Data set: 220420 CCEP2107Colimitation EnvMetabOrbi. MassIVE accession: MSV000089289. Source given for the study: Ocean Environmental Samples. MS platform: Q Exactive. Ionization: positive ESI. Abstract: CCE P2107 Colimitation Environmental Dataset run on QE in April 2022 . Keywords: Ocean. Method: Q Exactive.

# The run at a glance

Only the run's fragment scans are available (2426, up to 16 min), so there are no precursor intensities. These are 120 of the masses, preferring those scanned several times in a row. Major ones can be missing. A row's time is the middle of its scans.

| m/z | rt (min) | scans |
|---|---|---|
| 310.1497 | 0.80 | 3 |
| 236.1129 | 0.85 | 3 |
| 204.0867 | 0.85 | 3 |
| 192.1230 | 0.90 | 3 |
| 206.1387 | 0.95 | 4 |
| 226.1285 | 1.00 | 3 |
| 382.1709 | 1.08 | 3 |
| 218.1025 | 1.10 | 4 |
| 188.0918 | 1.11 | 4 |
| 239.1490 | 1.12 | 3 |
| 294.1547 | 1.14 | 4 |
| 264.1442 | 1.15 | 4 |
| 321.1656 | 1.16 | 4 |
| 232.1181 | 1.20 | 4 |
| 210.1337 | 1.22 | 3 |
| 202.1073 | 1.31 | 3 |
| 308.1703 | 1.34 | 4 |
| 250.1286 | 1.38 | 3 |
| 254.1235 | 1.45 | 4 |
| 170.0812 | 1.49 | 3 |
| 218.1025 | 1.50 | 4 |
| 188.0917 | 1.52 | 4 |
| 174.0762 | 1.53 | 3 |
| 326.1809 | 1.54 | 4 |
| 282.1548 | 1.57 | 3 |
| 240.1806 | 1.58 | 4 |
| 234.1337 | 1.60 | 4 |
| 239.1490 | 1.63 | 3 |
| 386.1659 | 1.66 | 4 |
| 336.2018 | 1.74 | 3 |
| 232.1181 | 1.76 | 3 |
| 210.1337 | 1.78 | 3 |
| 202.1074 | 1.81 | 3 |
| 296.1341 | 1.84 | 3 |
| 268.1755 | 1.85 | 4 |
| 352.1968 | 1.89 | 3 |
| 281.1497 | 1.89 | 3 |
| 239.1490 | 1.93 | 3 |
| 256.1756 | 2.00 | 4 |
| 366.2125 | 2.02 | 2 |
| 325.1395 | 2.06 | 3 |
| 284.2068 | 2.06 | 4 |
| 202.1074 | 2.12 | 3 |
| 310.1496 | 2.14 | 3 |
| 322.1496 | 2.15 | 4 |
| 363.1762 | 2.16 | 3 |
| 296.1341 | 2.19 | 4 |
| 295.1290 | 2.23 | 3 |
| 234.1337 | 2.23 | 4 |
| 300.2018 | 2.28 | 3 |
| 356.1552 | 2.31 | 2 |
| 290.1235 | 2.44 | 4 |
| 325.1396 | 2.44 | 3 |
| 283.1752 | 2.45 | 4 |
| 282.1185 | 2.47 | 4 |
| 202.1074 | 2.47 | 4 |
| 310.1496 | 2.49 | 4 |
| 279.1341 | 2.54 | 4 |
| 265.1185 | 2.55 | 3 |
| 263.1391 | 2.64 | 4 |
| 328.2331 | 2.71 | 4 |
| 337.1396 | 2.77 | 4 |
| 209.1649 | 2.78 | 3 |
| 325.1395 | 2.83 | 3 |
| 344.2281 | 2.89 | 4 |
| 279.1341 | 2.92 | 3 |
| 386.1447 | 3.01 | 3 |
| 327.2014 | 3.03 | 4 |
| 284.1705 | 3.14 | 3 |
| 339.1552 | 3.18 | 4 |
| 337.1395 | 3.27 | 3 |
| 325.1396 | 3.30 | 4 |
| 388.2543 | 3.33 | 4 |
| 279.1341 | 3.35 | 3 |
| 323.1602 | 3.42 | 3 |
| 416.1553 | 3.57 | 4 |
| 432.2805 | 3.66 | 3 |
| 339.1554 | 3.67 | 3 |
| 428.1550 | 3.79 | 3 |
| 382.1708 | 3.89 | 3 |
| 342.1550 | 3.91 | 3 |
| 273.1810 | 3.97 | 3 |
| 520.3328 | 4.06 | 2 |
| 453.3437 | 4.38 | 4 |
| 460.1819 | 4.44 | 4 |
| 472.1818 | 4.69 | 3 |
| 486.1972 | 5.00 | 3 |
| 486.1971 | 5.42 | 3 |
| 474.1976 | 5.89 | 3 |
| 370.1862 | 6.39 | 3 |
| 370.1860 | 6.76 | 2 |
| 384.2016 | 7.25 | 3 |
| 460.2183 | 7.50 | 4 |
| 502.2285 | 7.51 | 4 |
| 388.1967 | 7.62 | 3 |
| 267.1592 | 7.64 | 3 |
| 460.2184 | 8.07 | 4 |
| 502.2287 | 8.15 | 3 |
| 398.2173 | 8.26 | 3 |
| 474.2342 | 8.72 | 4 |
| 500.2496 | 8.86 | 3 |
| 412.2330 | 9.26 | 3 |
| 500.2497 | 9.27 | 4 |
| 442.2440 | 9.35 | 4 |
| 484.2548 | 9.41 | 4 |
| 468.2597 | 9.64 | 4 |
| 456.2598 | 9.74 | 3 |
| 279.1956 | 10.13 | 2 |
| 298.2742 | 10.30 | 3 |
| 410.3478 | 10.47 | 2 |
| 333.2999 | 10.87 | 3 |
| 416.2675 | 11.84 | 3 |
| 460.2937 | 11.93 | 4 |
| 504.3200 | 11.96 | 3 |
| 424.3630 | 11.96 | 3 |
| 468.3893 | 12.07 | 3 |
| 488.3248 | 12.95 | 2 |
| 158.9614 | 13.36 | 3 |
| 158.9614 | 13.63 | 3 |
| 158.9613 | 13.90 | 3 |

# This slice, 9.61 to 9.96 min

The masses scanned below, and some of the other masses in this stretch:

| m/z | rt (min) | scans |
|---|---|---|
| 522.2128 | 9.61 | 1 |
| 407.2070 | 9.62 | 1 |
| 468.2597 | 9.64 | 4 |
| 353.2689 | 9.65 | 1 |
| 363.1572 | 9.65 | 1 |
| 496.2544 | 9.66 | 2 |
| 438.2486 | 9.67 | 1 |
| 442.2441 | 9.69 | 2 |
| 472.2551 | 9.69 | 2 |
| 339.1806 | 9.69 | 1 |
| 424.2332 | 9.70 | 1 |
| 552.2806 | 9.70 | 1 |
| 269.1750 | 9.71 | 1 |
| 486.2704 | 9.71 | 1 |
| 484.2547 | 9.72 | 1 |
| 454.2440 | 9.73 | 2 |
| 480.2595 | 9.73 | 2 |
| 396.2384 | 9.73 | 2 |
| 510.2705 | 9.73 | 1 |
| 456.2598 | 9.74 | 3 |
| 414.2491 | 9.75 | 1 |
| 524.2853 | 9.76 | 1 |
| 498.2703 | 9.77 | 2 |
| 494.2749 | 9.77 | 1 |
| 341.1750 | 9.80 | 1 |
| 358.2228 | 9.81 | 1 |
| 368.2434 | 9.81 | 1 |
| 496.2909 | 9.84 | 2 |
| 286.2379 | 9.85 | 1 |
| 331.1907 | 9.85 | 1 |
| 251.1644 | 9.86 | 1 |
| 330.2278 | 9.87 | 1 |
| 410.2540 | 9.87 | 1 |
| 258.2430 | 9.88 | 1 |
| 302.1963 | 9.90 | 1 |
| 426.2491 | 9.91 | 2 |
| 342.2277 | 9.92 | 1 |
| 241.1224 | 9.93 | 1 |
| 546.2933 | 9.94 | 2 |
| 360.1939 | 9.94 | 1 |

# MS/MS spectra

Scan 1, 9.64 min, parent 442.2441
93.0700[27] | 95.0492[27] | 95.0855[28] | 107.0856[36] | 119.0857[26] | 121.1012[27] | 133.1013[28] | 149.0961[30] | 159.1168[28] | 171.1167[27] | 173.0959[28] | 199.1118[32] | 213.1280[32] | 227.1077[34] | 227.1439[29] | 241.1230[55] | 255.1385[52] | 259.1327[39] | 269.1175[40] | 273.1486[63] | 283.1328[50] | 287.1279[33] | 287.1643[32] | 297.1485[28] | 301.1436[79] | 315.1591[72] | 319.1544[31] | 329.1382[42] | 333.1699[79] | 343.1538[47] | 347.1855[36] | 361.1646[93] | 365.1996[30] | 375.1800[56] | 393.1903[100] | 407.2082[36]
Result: Ion C22H36NO8+, likely [M+NH4]+ of C22H32O8; structure open. Estimated probability 0.97.
Peak formulas, by exact mass: 93.0700 C7H9+; 95.0492 C6H7O+; 95.0855 C7H11+; 107.0856 C8H11+; 119.0857 C9H11+; 121.1012 C9H13+; 133.1013 C10H13+; 149.0961 C10H13O+; 159.1168 C12H15+; 171.1167 C13H15+; 173.0959 C12H13O+; 199.1118 C14H15O+; 213.1280 C15H17O+; 227.1077 C15H15O2+; 227.1439 C16H19O+; 241.1230 C16H17O2+; 297.1485 C19H21O3+; 315.1591 C19H23O4+; 329.1382 C19H21O5+; 333.1699 C19H25O5+; 343.1538 C20H23O5+; 347.1855 C20H27O5+; 361.1646 C20H25O6+; 375.1800 C21H27O6+; 393.1903 C21H29O7+

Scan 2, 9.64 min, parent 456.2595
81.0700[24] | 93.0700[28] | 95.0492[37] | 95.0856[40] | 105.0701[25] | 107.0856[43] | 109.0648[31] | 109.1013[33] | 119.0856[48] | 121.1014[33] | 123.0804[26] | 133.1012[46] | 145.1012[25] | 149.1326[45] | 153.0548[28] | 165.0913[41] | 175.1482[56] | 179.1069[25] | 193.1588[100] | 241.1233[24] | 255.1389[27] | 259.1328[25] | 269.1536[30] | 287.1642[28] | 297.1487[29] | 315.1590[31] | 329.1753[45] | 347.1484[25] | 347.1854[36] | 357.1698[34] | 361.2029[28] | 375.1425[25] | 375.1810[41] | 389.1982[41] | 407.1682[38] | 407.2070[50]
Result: Ion C23H38NO8+, likely [M+NH4]+ of C23H34O8; structure open. Estimated probability 0.97.
Peak formulas, by exact mass: 81.0700 C6H9+; 93.0700 C7H9+; 95.0492 C6H7O+; 95.0856 C7H11+; 105.0701 C8H9+; 107.0856 C8H11+; 109.0648 C7H9O+; 109.1013 C8H13+; 119.0856 C9H11+; 121.1014 C9H13+; 123.0804 C8H11O+; 133.1012 C10H13+; 145.1012 C11H13+; 149.1326 C11H17+; 153.0548 C8H9O3+; 165.0913 C10H13O2+; 175.1482 C13H19+; 179.1069 C11H15O2+; 193.1588 C13H21O+; 241.1233 C16H17O2+; 329.1753 C20H25O4+; 347.1854 C20H27O5+; 357.1698 C21H25O5+; 375.1810 C21H27O6+; 407.2070 C22H31O7+

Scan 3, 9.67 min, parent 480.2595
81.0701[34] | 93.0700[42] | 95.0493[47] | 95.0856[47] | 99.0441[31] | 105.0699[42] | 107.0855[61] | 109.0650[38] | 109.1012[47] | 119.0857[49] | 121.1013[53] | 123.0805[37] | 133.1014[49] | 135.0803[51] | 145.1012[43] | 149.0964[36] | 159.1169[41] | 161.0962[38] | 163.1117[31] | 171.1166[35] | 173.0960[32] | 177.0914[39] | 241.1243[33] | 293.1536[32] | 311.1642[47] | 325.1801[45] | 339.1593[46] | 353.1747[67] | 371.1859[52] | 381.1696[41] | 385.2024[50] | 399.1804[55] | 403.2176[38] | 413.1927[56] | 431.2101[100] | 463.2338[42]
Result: Ion C25H38NO8+, likely [M+NH4]+ of C25H34O8; structure open. Estimated probability 0.95.
Peak formulas, by exact mass: 81.0701 C6H9+; 93.0700 C7H9+; 95.0493 C6H7O+; 95.0856 C7H11+; 99.0441 C5H7O2+; 105.0699 C8H9+; 107.0855 C8H11+; 109.0650 C7H9O+; 109.1012 C8H13+; 119.0857 C9H11+; 121.1013 C9H13+; 123.0805 C8H11O+; 133.1014 C10H13+; 135.0803 C9H11O+; 145.1012 C11H13+; 149.0964 C10H13O+; 159.1169 C12H15+; 161.0962 C11H13O+; 163.1117 C11H15O+; 171.1166 C13H15+; 173.0960 C12H13O+; 177.0914 C11H13O2+; 353.1747 C22H25O4+; 371.1859 C22H27O5+; 381.1696 C23H25O5+; 385.2024 C23H29O5+; 399.1804 C23H27O6+; 463.2338 C25H35O8+ loss of NH3

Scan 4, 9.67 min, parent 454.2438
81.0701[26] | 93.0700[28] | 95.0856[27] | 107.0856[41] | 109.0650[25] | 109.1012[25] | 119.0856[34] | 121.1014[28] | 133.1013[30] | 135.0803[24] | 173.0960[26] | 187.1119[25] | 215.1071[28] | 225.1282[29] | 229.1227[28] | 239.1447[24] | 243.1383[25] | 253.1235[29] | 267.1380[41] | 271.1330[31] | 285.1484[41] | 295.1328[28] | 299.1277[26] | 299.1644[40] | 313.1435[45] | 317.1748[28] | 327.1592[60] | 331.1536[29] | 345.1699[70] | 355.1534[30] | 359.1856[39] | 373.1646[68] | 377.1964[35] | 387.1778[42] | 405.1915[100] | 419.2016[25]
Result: Ion C23H36NO8+, likely [M+NH4]+ of C23H32O8; structure open. Estimated probability 0.97.
Peak formulas, by exact mass: 81.0701 C6H9+; 93.0700 C7H9+; 95.0856 C7H11+; 107.0856 C8H11+; 109.0650 C7H9O+; 109.1012 C8H13+; 119.0856 C9H11+; 121.1014 C9H13+; 133.1013 C10H13+; 135.0803 C9H11O+; 173.0960 C12H13O+; 187.1119 C13H15O+; 215.1071 C14H15O2+; 225.1282 C16H17O+; 229.1227 C15H17O2+; 243.1383 C16H19O2+; 317.1748 C19H25O4+; 327.1592 C20H23O4+; 345.1699 C20H25O5+; 355.1534 C21H23O5+; 359.1856 C21H27O5+; 373.1646 C21H25O6+; 377.1964 C21H29O6+ loss of C2H7NO2; 405.1915 C22H29O7+

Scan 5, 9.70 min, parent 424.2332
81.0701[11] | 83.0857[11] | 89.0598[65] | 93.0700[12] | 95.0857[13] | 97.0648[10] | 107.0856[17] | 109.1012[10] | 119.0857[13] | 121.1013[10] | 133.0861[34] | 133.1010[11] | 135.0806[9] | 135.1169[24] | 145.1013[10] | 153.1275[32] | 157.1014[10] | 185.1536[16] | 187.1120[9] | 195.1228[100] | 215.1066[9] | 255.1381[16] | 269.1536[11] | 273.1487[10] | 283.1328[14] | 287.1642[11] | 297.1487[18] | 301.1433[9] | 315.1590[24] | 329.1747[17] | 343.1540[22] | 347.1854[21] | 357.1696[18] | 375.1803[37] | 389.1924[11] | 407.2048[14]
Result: Ion C22H34NO7+, likely [M+NH4]+ of C22H30O7; structure open. Estimated probability 0.98.
Peak formulas, by exact mass: 81.0701 C6H9+; 83.0857 C6H11+; 89.0598 C4H9O2+; 93.0700 C7H9+; 95.0857 C7H11+; 97.0648 C6H9O+; 107.0856 C8H11+; 109.1012 C8H13+; 119.0857 C9H11+; 121.1013 C9H13+; 133.0861 C6H13O3+; 133.1010 C10H13+; 135.0806 C9H11O+; 135.1169 C10H15+; 145.1013 C11H13+; 153.1275 C10H17O+; 157.1014 C12H13+; 185.1536 C11H21O2+; 187.1120 C13H15O+; 195.1228 C8H19O5+; 215.1066 C14H15O2+; 273.1487 C17H21O3+; 287.1642 C18H23O3+; 297.1487 C19H21O3+; 315.1590 C19H23O4+; 329.1747 C20H25O4+; 343.1540 C20H23O5+; 347.1854 C20H27O5+ loss of C2H7NO2; 357.1696 C21H25O5+; 375.1803 C21H27O6+

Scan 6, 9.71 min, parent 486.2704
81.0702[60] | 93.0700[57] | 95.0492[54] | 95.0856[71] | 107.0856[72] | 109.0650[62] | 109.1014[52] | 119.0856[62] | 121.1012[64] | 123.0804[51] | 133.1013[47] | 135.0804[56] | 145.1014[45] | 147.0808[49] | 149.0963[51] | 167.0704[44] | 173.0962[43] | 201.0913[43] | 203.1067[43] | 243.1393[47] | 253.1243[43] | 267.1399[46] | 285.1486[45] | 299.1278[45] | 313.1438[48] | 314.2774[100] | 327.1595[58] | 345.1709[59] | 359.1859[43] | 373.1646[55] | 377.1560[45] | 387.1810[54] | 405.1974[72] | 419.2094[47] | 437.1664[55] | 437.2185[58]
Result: Best ion formula, uncertain: C24H40NO9+. Another ion of the same compound would help confirm this. Estimated probability 0.81.
Peak formulas, by exact mass: 81.0702 C6H9+; 93.0700 C7H9+; 95.0492 C6H7O+; 95.0856 C7H11+; 107.0856 C8H11+; 109.0650 C7H9O+; 109.1014 C8H13+; 119.0856 C9H11+; 121.1012 C9H13+; 123.0804 C8H11O+; 133.1013 C10H13+; 135.0804 C9H11O+; 145.1014 C11H13+; 147.0808 C10H11O+; 149.0963 C10H13O+; 167.0704 C9H11O3+; 173.0962 C12H13O+; 201.0913 C13H13O2+; 203.1067 C13H15O2+; 359.1859 C21H27O5+; 373.1646 C21H25O6+; 387.1810 C22H27O6+; 437.2185 C23H33O8+

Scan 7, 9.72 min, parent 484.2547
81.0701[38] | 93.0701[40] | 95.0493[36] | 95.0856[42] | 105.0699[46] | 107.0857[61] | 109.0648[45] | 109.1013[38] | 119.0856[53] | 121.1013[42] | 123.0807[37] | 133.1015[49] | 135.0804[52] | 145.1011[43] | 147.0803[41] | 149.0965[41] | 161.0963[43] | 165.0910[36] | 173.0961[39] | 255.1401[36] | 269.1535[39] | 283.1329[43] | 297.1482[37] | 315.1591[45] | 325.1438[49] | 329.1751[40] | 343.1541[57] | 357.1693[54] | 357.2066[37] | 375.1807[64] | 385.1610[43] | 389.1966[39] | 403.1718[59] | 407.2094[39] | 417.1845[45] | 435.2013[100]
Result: Ion C24H38NO9+, likely [M+NH4]+ of C24H34O9; structure open. Estimated probability 0.90.
Peak formulas, by exact mass: 81.0701 C6H9+; 93.0701 C7H9+; 95.0493 C6H7O+; 95.0856 C7H11+; 105.0699 C8H9+; 107.0857 C8H11+; 109.0648 C7H9O+; 109.1013 C8H13+; 119.0856 C9H11+; 121.1013 C9H13+; 123.0807 C8H11O+; 133.1015 C10H13+; 135.0804 C9H11O+; 145.1011 C11H13+; 147.0803 C10H11O+; 149.0965 C10H13O+; 161.0963 C11H13O+; 165.0910 C10H13O2+; 173.0961 C12H13O+; 357.1693 C21H25O5+; 357.2066 C22H29O4+; 375.1807 C21H27O6+; 389.1966 C22H29O6+; 435.2013 C23H31O8+

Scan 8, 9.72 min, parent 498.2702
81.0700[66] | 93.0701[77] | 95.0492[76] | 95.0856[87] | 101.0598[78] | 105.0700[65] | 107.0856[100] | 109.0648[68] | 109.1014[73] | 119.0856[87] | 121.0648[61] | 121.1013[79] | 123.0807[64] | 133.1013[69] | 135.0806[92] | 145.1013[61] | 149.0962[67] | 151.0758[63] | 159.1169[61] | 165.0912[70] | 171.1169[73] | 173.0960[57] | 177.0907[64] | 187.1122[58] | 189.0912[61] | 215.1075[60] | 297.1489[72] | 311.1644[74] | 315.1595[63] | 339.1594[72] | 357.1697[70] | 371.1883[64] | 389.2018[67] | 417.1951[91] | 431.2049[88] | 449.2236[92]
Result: The ion is C25H40NO9+. Another ion of the same compound would help confirm this. Estimated probability 0.97.
Peak formulas, by exact mass: 81.0700 C6H9+; 93.0701 C7H9+; 95.0492 C6H7O+; 95.0856 C7H11+; 101.0598 C5H9O2+; 105.0700 C8H9+; 107.0856 C8H11+; 109.0648 C7H9O+; 109.1014 C8H13+; 119.0856 C9H11+; 121.0648 C8H9O+; 121.1013 C9H13+; 123.0807 C8H11O+; 133.1013 C10H13+; 135.0806 C9H11O+; 145.1013 C11H13+; 149.0962 C10H13O+; 151.0758 C9H11O2+; 159.1169 C12H15+; 165.0912 C10H13O2+; 171.1169 C13H15+; 173.0960 C12H13O+; 177.0907 C11H13O2+; 187.1122 C13H15O+; 189.0912 C12H13O2+; 215.1075 C14H15O2+

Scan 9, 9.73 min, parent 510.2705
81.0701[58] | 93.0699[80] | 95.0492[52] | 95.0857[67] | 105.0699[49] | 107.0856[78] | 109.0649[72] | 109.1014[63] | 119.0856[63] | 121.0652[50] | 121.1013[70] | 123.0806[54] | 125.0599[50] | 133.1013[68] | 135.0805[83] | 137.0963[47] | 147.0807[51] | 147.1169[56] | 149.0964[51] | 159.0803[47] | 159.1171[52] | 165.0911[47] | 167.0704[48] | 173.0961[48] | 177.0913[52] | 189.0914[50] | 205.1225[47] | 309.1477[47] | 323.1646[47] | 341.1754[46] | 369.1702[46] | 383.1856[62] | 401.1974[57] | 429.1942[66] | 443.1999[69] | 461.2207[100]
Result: Ion C26H40NO9+, likely [M+NH4]+ of C26H36O9; structure open. A better scan would help confirm this. Estimated probability 0.91.
Peak formulas, by exact mass: 81.0701 C6H9+; 93.0699 C7H9+; 95.0492 C6H7O+; 95.0857 C7H11+; 105.0699 C8H9+; 107.0856 C8H11+; 109.0649 C7H9O+; 109.1014 C8H13+; 119.0856 C9H11+; 121.0652 C8H9O+; 121.1013 C9H13+; 123.0806 C8H11O+; 125.0599 C7H9O2+; 133.1013 C10H13+; 135.0805 C9H11O+; 137.0963 C9H13O+; 147.0807 C10H11O+; 147.1169 C11H15+; 149.0964 C10H13O+; 159.0803 C11H11O+; 159.1171 C12H15+; 165.0911 C10H13O2+; 167.0704 C9H11O3+; 173.0961 C12H13O+; 177.0913 C11H13O2+; 189.0914 C12H13O2+; 205.1225 C13H17O2+; 383.1856 C23H27O5+; 401.1974 C23H29O6+

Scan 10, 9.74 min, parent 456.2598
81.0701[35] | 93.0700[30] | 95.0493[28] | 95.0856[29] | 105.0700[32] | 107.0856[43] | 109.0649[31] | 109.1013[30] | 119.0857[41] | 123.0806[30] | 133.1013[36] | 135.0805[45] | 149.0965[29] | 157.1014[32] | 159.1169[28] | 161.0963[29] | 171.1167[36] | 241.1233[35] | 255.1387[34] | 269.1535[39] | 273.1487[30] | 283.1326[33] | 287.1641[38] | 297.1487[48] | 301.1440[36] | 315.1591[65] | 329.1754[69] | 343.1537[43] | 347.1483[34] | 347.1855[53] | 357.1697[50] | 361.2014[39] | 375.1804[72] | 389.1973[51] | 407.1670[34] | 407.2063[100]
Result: Ion C23H38NO8+, likely [M+NH4]+ of C23H34O8; structure open. Estimated probability 0.96.
Peak formulas, by exact mass: 81.0701 C6H9+; 93.0700 C7H9+; 95.0493 C6H7O+; 95.0856 C7H11+; 105.0700 C8H9+; 107.0856 C8H11+; 109.0649 C7H9O+; 109.1013 C8H13+; 119.0857 C9H11+; 123.0806 C8H11O+; 133.1013 C10H13+; 135.0805 C9H11O+; 149.0965 C10H13O+; 157.1014 C12H13+; 159.1169 C12H15+; 161.0963 C11H13O+; 171.1167 C13H15+; 241.1233 C16H17O2+; 329.1754 C20H25O4+; 343.1537 C20H23O5+; 347.1855 C20H27O5+; 357.1697 C21H25O5+; 361.2014 C21H29O5+; 375.1804 C21H27O6+; 389.1973 C22H29O6+; 407.2063 C22H31O7+

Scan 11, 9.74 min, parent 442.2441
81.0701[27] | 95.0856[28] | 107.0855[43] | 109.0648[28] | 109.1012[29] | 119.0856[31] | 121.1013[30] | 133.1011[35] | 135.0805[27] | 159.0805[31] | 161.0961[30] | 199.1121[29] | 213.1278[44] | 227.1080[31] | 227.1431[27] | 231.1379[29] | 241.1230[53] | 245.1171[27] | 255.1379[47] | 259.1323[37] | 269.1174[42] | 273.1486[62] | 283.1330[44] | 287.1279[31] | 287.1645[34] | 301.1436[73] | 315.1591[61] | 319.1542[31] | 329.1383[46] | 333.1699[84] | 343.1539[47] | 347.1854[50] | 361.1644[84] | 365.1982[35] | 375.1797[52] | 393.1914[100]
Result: Ion C22H36NO8+, likely [M+NH4]+ of C22H32O8; structure open. Estimated probability 0.97.
Peak formulas, by exact mass: 81.0701 C6H9+; 95.0856 C7H11+; 107.0855 C8H11+; 109.0648 C7H9O+; 109.1012 C8H13+; 119.0856 C9H11+; 121.1013 C9H13+; 133.1011 C10H13+; 135.0805 C9H11O+; 159.0805 C11H11O+; 161.0961 C11H13O+; 199.1121 C14H15O+; 213.1278 C15H17O+; 227.1431 C16H19O+; 231.1379 C15H19O2+; 241.1230 C16H17O2+; 315.1591 C19H23O4+; 329.1383 C19H21O5+; 333.1699 C19H25O5+; 343.1539 C20H23O5+; 347.1854 C20H27O5+; 361.1644 C20H25O6+; 375.1797 C21H27O6+; 393.1914 C21H29O7+

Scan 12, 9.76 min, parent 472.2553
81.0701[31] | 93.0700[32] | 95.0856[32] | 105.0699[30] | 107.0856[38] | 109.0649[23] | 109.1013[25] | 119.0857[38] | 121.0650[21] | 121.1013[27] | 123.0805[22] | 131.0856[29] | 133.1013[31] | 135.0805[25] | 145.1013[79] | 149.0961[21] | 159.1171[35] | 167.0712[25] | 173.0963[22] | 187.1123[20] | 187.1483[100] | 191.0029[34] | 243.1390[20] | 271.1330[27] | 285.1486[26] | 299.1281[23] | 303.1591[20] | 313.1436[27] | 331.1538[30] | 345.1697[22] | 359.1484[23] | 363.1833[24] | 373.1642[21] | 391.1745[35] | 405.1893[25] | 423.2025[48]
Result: Best ion formula, uncertain: C23H38NO9+. Another ion of the same compound would help confirm this. Estimated probability 0.57.
Peak formulas, by exact mass: 81.0701 C6H9+; 93.0700 C7H9+; 95.0856 C7H11+; 105.0699 C8H9+; 107.0856 C8H11+; 109.0649 C7H9O+; 109.1013 C8H13+; 119.0857 C9H11+; 121.0650 C8H9O+; 121.1013 C9H13+; 123.0805 C8H11O+; 131.0856 C10H11+; 133.1013 C10H13+; 135.0805 C9H11O+; 145.1013 C11H13+; 149.0961 C10H13O+; 159.1171 C12H15+; 167.0712 C9H11O3+; 173.0963 C12H13O+; 187.1123 C13H15O+; 187.1483 C14H19+; 243.1390 C16H19O2+; 345.1697 C20H25O5+; 359.1484 C20H23O6+; 373.1642 C21H25O6+; 391.1745 C21H27O7+; 423.2025 C22H31O8+

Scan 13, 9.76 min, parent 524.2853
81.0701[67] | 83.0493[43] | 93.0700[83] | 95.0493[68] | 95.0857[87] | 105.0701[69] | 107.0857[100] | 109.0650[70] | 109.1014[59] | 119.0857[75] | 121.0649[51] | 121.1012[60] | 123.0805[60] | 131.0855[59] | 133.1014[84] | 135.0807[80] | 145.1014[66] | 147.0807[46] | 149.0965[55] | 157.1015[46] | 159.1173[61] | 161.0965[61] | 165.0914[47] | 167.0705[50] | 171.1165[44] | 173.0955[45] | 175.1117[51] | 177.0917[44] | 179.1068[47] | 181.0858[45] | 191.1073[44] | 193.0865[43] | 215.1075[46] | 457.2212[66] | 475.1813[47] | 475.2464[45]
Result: Ion C27H42NO9+, likely [M+NH4]+ of C27H38O9; structure open. Estimated probability 0.95.
Peak formulas, by exact mass: 81.0701 C6H9+; 83.0493 C5H7O+; 93.0700 C7H9+; 95.0493 C6H7O+; 95.0857 C7H11+; 105.0701 C8H9+; 107.0857 C8H11+; 109.0650 C7H9O+; 109.1014 C8H13+; 119.0857 C9H11+; 121.0649 C8H9O+; 121.1012 C9H13+; 123.0805 C8H11O+; 131.0855 C10H11+; 133.1014 C10H13+; 135.0807 C9H11O+; 145.1014 C11H13+; 147.0807 C10H11O+; 149.0965 C10H13O+; 157.1015 C12H13+; 159.1173 C12H15+; 161.0965 C11H13O+; 165.0914 C10H13O2+; 167.0705 C9H11O3+; 171.1165 C13H15+; 173.0955 C12H13O+; 175.1117 C12H15O+; 177.0917 C11H13O2+; 179.1068 C11H15O2+; 181.0858 C10H13O3+; 191.1073 C12H15O2+; 193.0865 C11H13O3+; 215.1075 C14H15O2+; 457.2212 C26H33O7+
Candidates for C27H38O9 [M+NH4]+, with the chance of each: 14% Terretonin G, C=C1CC2C3(C)CCC(=O)C(C)(C)C3C(=O)C(O)C2(C)C(C(=O)OC)C1(C)C(=O)C(C)(O)C(=O)OC; 10% Terreusterpene A, COC(=O)C1C2(C)C(O)C(=O)C3C(C)(C)C(=O)CCC3(C)C2CC2(C)OC(C)(C(=O)OC)C(=O)C12C; 76% none of these

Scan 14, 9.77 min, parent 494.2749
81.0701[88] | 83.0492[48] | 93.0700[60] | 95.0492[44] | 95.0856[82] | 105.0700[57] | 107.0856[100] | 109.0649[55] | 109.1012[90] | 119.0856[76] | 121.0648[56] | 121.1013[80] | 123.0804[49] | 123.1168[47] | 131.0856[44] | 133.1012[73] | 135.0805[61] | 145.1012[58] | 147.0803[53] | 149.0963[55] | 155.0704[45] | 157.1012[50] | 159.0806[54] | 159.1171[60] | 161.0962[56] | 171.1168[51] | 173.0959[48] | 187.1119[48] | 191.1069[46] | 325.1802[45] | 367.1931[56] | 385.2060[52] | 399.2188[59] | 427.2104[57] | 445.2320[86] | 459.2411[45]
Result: Best ion formula, uncertain: C26H40NO8+. Estimated probability 0.87.
Peak formulas, by exact mass: 81.0701 C6H9+; 83.0492 C5H7O+; 93.0700 C7H9+; 95.0492 C6H7O+; 95.0856 C7H11+; 105.0700 C8H9+; 107.0856 C8H11+; 109.0649 C7H9O+; 109.1012 C8H13+; 119.0856 C9H11+; 121.0648 C8H9O+; 121.1013 C9H13+; 123.0804 C8H11O+; 123.1168 C9H15+; 131.0856 C10H11+; 133.1012 C10H13+; 135.0805 C9H11O+; 145.1012 C11H13+; 147.0803 C10H11O+; 149.0963 C10H13O+; 155.0704 C8H11O3+; 157.1012 C12H13+; 159.0806 C11H11O+; 159.1171 C12H15+; 161.0962 C11H13O+; 171.1168 C13H15+; 173.0959 C12H13O+; 187.1119 C13H15O+; 191.1069 C12H15O2+

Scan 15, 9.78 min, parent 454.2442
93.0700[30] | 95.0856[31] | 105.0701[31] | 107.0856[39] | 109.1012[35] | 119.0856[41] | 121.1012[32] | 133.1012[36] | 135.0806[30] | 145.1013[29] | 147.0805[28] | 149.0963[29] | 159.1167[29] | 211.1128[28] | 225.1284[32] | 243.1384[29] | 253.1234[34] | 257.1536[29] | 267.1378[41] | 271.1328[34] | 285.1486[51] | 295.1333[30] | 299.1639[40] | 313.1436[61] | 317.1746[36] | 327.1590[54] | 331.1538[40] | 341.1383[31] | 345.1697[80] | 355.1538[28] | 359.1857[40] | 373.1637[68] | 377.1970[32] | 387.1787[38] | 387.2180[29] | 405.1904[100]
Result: Ion C23H36NO8+, likely [M+NH4]+ of C23H32O8; structure open. Estimated probability 0.95.
Peak formulas, by exact mass: 93.0700 C7H9+; 95.0856 C7H11+; 105.0701 C8H9+; 107.0856 C8H11+; 109.1012 C8H13+; 119.0856 C9H11+; 121.1012 C9H13+; 133.1012 C10H13+; 135.0806 C9H11O+; 145.1013 C11H13+; 147.0805 C10H11O+; 149.0963 C10H13O+; 159.1167 C12H15+; 211.1128 C15H15O+; 225.1284 C16H17O+; 243.1384 C16H19O2+; 257.1536 C17H21O2+; 317.1746 C19H25O4+; 327.1590 C20H23O4+; 341.1383 C20H21O5+; 345.1697 C20H25O5+; 355.1538 C21H23O5+; 359.1857 C21H27O5+; 377.1970 C21H29O6+ loss of C2H7NO2; 405.1904 C22H29O7+

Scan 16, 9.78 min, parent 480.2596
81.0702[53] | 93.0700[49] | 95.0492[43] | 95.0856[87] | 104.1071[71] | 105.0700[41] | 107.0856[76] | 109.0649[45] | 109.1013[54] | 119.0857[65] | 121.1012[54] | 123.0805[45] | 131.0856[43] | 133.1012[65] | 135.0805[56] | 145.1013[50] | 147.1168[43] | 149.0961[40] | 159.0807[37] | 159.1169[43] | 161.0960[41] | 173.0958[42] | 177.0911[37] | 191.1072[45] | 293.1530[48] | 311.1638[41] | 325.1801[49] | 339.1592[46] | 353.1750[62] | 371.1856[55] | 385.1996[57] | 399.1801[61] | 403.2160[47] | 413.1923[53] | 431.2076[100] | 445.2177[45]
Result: The ion is C25H38NO8+. Estimated probability 0.99.
Peak formulas, by exact mass: 81.0702 C6H9+; 93.0700 C7H9+; 95.0492 C6H7O+; 95.0856 C7H11+; 105.0700 C8H9+; 107.0856 C8H11+; 109.0649 C7H9O+; 109.1013 C8H13+; 119.0857 C9H11+; 121.1012 C9H13+; 123.0805 C8H11O+; 131.0856 C10H11+; 133.1012 C10H13+; 135.0805 C9H11O+; 145.1013 C11H13+; 147.1168 C11H15+; 149.0961 C10H13O+; 159.0807 C11H11O+; 159.1169 C12H15+; 161.0960 C11H13O+; 173.0958 C12H13O+; 177.0911 C11H13O2+; 191.1072 C12H15O2+; 353.1750 C22H25O4+; 371.1856 C22H27O5+; 399.1801 C23H27O6+; 431.2076 C24H31O7+

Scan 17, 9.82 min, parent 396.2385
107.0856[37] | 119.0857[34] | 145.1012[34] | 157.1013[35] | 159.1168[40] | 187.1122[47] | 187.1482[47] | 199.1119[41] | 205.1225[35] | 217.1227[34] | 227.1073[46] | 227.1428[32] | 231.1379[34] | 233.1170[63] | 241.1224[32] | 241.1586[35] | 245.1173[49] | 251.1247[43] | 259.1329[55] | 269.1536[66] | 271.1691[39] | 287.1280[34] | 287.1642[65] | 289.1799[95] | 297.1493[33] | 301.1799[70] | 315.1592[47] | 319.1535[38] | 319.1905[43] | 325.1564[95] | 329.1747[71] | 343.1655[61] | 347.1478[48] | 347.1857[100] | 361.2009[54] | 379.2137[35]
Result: Ion C21H34NO6+, likely [M+NH4]+ of C21H30O6; structure open. Estimated probability 0.98.
Peak formulas, by exact mass: 107.0856 C8H11+; 119.0857 C9H11+; 145.1012 C11H13+; 157.1013 C12H13+; 159.1168 C12H15+; 187.1122 C13H15O+; 187.1482 C14H19+; 199.1119 C14H15O+; 205.1225 C13H17O2+; 217.1227 C14H17O2+; 231.1379 C15H19O2+; 233.1170 C14H17O3+; 269.1536 C18H21O2+; 271.1691 C18H23O2+; 287.1642 C18H23O3+; 289.1799 C18H25O3+; 297.1493 C19H21O3+; 301.1799 C19H25O3+; 315.1592 C19H23O4+; 319.1535 C18H23O5+; 319.1905 C19H27O4+ loss of C2H7NO2; 329.1747 C20H25O4+; 347.1857 C20H27O5+; 361.2009 C21H29O5+ loss of H2O + NH3

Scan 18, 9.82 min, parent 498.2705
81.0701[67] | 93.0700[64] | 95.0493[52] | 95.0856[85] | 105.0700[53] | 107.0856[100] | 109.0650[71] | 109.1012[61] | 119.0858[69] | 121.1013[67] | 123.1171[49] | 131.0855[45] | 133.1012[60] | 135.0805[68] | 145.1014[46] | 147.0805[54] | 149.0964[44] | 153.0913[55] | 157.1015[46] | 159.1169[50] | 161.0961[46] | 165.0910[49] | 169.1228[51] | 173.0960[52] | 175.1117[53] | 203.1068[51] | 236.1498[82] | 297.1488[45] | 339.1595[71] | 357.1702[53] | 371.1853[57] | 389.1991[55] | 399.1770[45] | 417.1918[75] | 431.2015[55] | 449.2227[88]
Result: The ion is C25H40NO9+. Another ion of the same compound would help confirm this. Estimated probability 0.93.
Peak formulas, by exact mass: 81.0701 C6H9+; 93.0700 C7H9+; 95.0493 C6H7O+; 95.0856 C7H11+; 105.0700 C8H9+; 107.0856 C8H11+; 109.0650 C7H9O+; 109.1012 C8H13+; 119.0858 C9H11+; 121.1013 C9H13+; 123.1171 C9H15+; 131.0855 C10H11+; 133.1012 C10H13+; 135.0805 C9H11O+; 145.1014 C11H13+; 147.0805 C10H11O+; 149.0964 C10H13O+; 153.0913 C9H13O2+; 157.1015 C12H13+; 159.1169 C12H15+; 161.0961 C11H13O+; 165.0910 C10H13O2+; 169.1228 C10H17O2+; 173.0960 C12H13O+; 175.1117 C12H15O+; 203.1068 C13H15O2+; 236.1498 C10H22NO5+; 371.1853 C22H27O5+; 417.1918 C23H29O7+

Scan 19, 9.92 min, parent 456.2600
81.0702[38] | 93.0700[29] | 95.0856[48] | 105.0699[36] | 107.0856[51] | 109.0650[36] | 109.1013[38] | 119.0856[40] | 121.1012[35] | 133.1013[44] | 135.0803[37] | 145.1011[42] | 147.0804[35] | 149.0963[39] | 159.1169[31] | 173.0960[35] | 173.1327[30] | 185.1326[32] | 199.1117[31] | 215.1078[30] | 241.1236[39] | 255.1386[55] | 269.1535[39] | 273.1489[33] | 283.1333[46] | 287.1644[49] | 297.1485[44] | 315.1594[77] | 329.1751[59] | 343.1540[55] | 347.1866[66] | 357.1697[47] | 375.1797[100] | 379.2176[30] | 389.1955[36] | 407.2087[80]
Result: Ion C23H38NO8+, likely [M+NH4]+ of C23H34O8; structure open. Estimated probability 0.95.
Peak formulas, by exact mass: 81.0702 C6H9+; 93.0700 C7H9+; 95.0856 C7H11+; 105.0699 C8H9+; 107.0856 C8H11+; 109.0650 C7H9O+; 109.1013 C8H13+; 119.0856 C9H11+; 121.1012 C9H13+; 133.1013 C10H13+; 135.0803 C9H11O+; 145.1011 C11H13+; 147.0804 C10H11O+; 149.0963 C10H13O+; 159.1169 C12H15+; 173.0960 C12H13O+; 173.1327 C13H17+; 185.1326 C14H17+; 199.1117 C14H15O+; 215.1078 C14H15O2+; 329.1751 C20H25O4+; 343.1540 C20H23O5+; 347.1866 C20H27O5+; 357.1697 C21H25O5+; 375.1797 C21H27O6+; 389.1955 C22H29O6+

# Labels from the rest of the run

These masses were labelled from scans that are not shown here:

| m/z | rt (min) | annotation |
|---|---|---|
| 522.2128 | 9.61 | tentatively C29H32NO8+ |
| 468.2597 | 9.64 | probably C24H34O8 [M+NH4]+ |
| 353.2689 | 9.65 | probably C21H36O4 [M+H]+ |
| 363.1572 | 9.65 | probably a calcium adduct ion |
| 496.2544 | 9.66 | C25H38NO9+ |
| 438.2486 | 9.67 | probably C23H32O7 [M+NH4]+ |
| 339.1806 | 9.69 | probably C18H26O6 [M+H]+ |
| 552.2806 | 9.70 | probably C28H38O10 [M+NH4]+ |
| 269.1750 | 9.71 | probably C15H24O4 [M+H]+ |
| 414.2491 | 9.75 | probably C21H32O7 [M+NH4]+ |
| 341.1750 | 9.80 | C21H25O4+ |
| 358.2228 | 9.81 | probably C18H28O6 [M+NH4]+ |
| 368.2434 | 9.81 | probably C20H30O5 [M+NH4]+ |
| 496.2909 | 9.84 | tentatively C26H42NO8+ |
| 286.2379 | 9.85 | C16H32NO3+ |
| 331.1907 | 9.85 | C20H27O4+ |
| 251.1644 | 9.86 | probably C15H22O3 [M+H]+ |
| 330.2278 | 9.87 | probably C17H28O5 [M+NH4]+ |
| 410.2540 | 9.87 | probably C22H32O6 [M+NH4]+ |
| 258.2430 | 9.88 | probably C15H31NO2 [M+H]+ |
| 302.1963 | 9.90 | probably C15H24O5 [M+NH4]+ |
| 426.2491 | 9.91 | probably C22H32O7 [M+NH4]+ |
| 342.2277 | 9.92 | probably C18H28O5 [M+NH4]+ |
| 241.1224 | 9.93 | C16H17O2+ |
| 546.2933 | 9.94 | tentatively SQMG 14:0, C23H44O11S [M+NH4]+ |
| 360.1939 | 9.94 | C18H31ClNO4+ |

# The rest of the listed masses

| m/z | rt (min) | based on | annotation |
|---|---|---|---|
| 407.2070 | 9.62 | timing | probably [M+H-H2O]+ of the molecule that gives 442.2441 (C22H32O8) |
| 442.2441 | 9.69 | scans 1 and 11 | probably C22H32O8 [M+NH4]+ |
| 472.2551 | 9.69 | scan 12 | tentatively C23H38NO9+ |
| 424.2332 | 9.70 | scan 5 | probably C22H30O7 [M+NH4]+ |
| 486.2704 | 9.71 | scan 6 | tentatively C24H40NO9+ |
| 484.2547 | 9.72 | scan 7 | probably C24H34O9 [M+NH4]+ |
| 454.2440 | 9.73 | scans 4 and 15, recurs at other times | probably C23H32O8 [M+NH4]+ (perhaps background, or a peak's tail) |
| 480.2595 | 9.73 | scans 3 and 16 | probably C25H34O8 [M+NH4]+ |
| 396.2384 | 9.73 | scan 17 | probably C21H30O6 [M+NH4]+ |
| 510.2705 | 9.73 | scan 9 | probably C26H36O9 [M+NH4]+ |
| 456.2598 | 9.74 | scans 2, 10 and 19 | probably C23H34O8 [M+NH4]+ |
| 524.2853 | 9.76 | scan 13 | probably C27H38O9 [M+NH4]+ |
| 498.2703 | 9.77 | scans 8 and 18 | probably C25H40NO9+ |
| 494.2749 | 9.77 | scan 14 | tentatively C26H40NO8+ |

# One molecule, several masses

- At 9.69 min, 2 masses probably come from one molecule, C22H32O8: 442.2441 [M+NH4]+ and 407.2070 [M+H-H2O]+.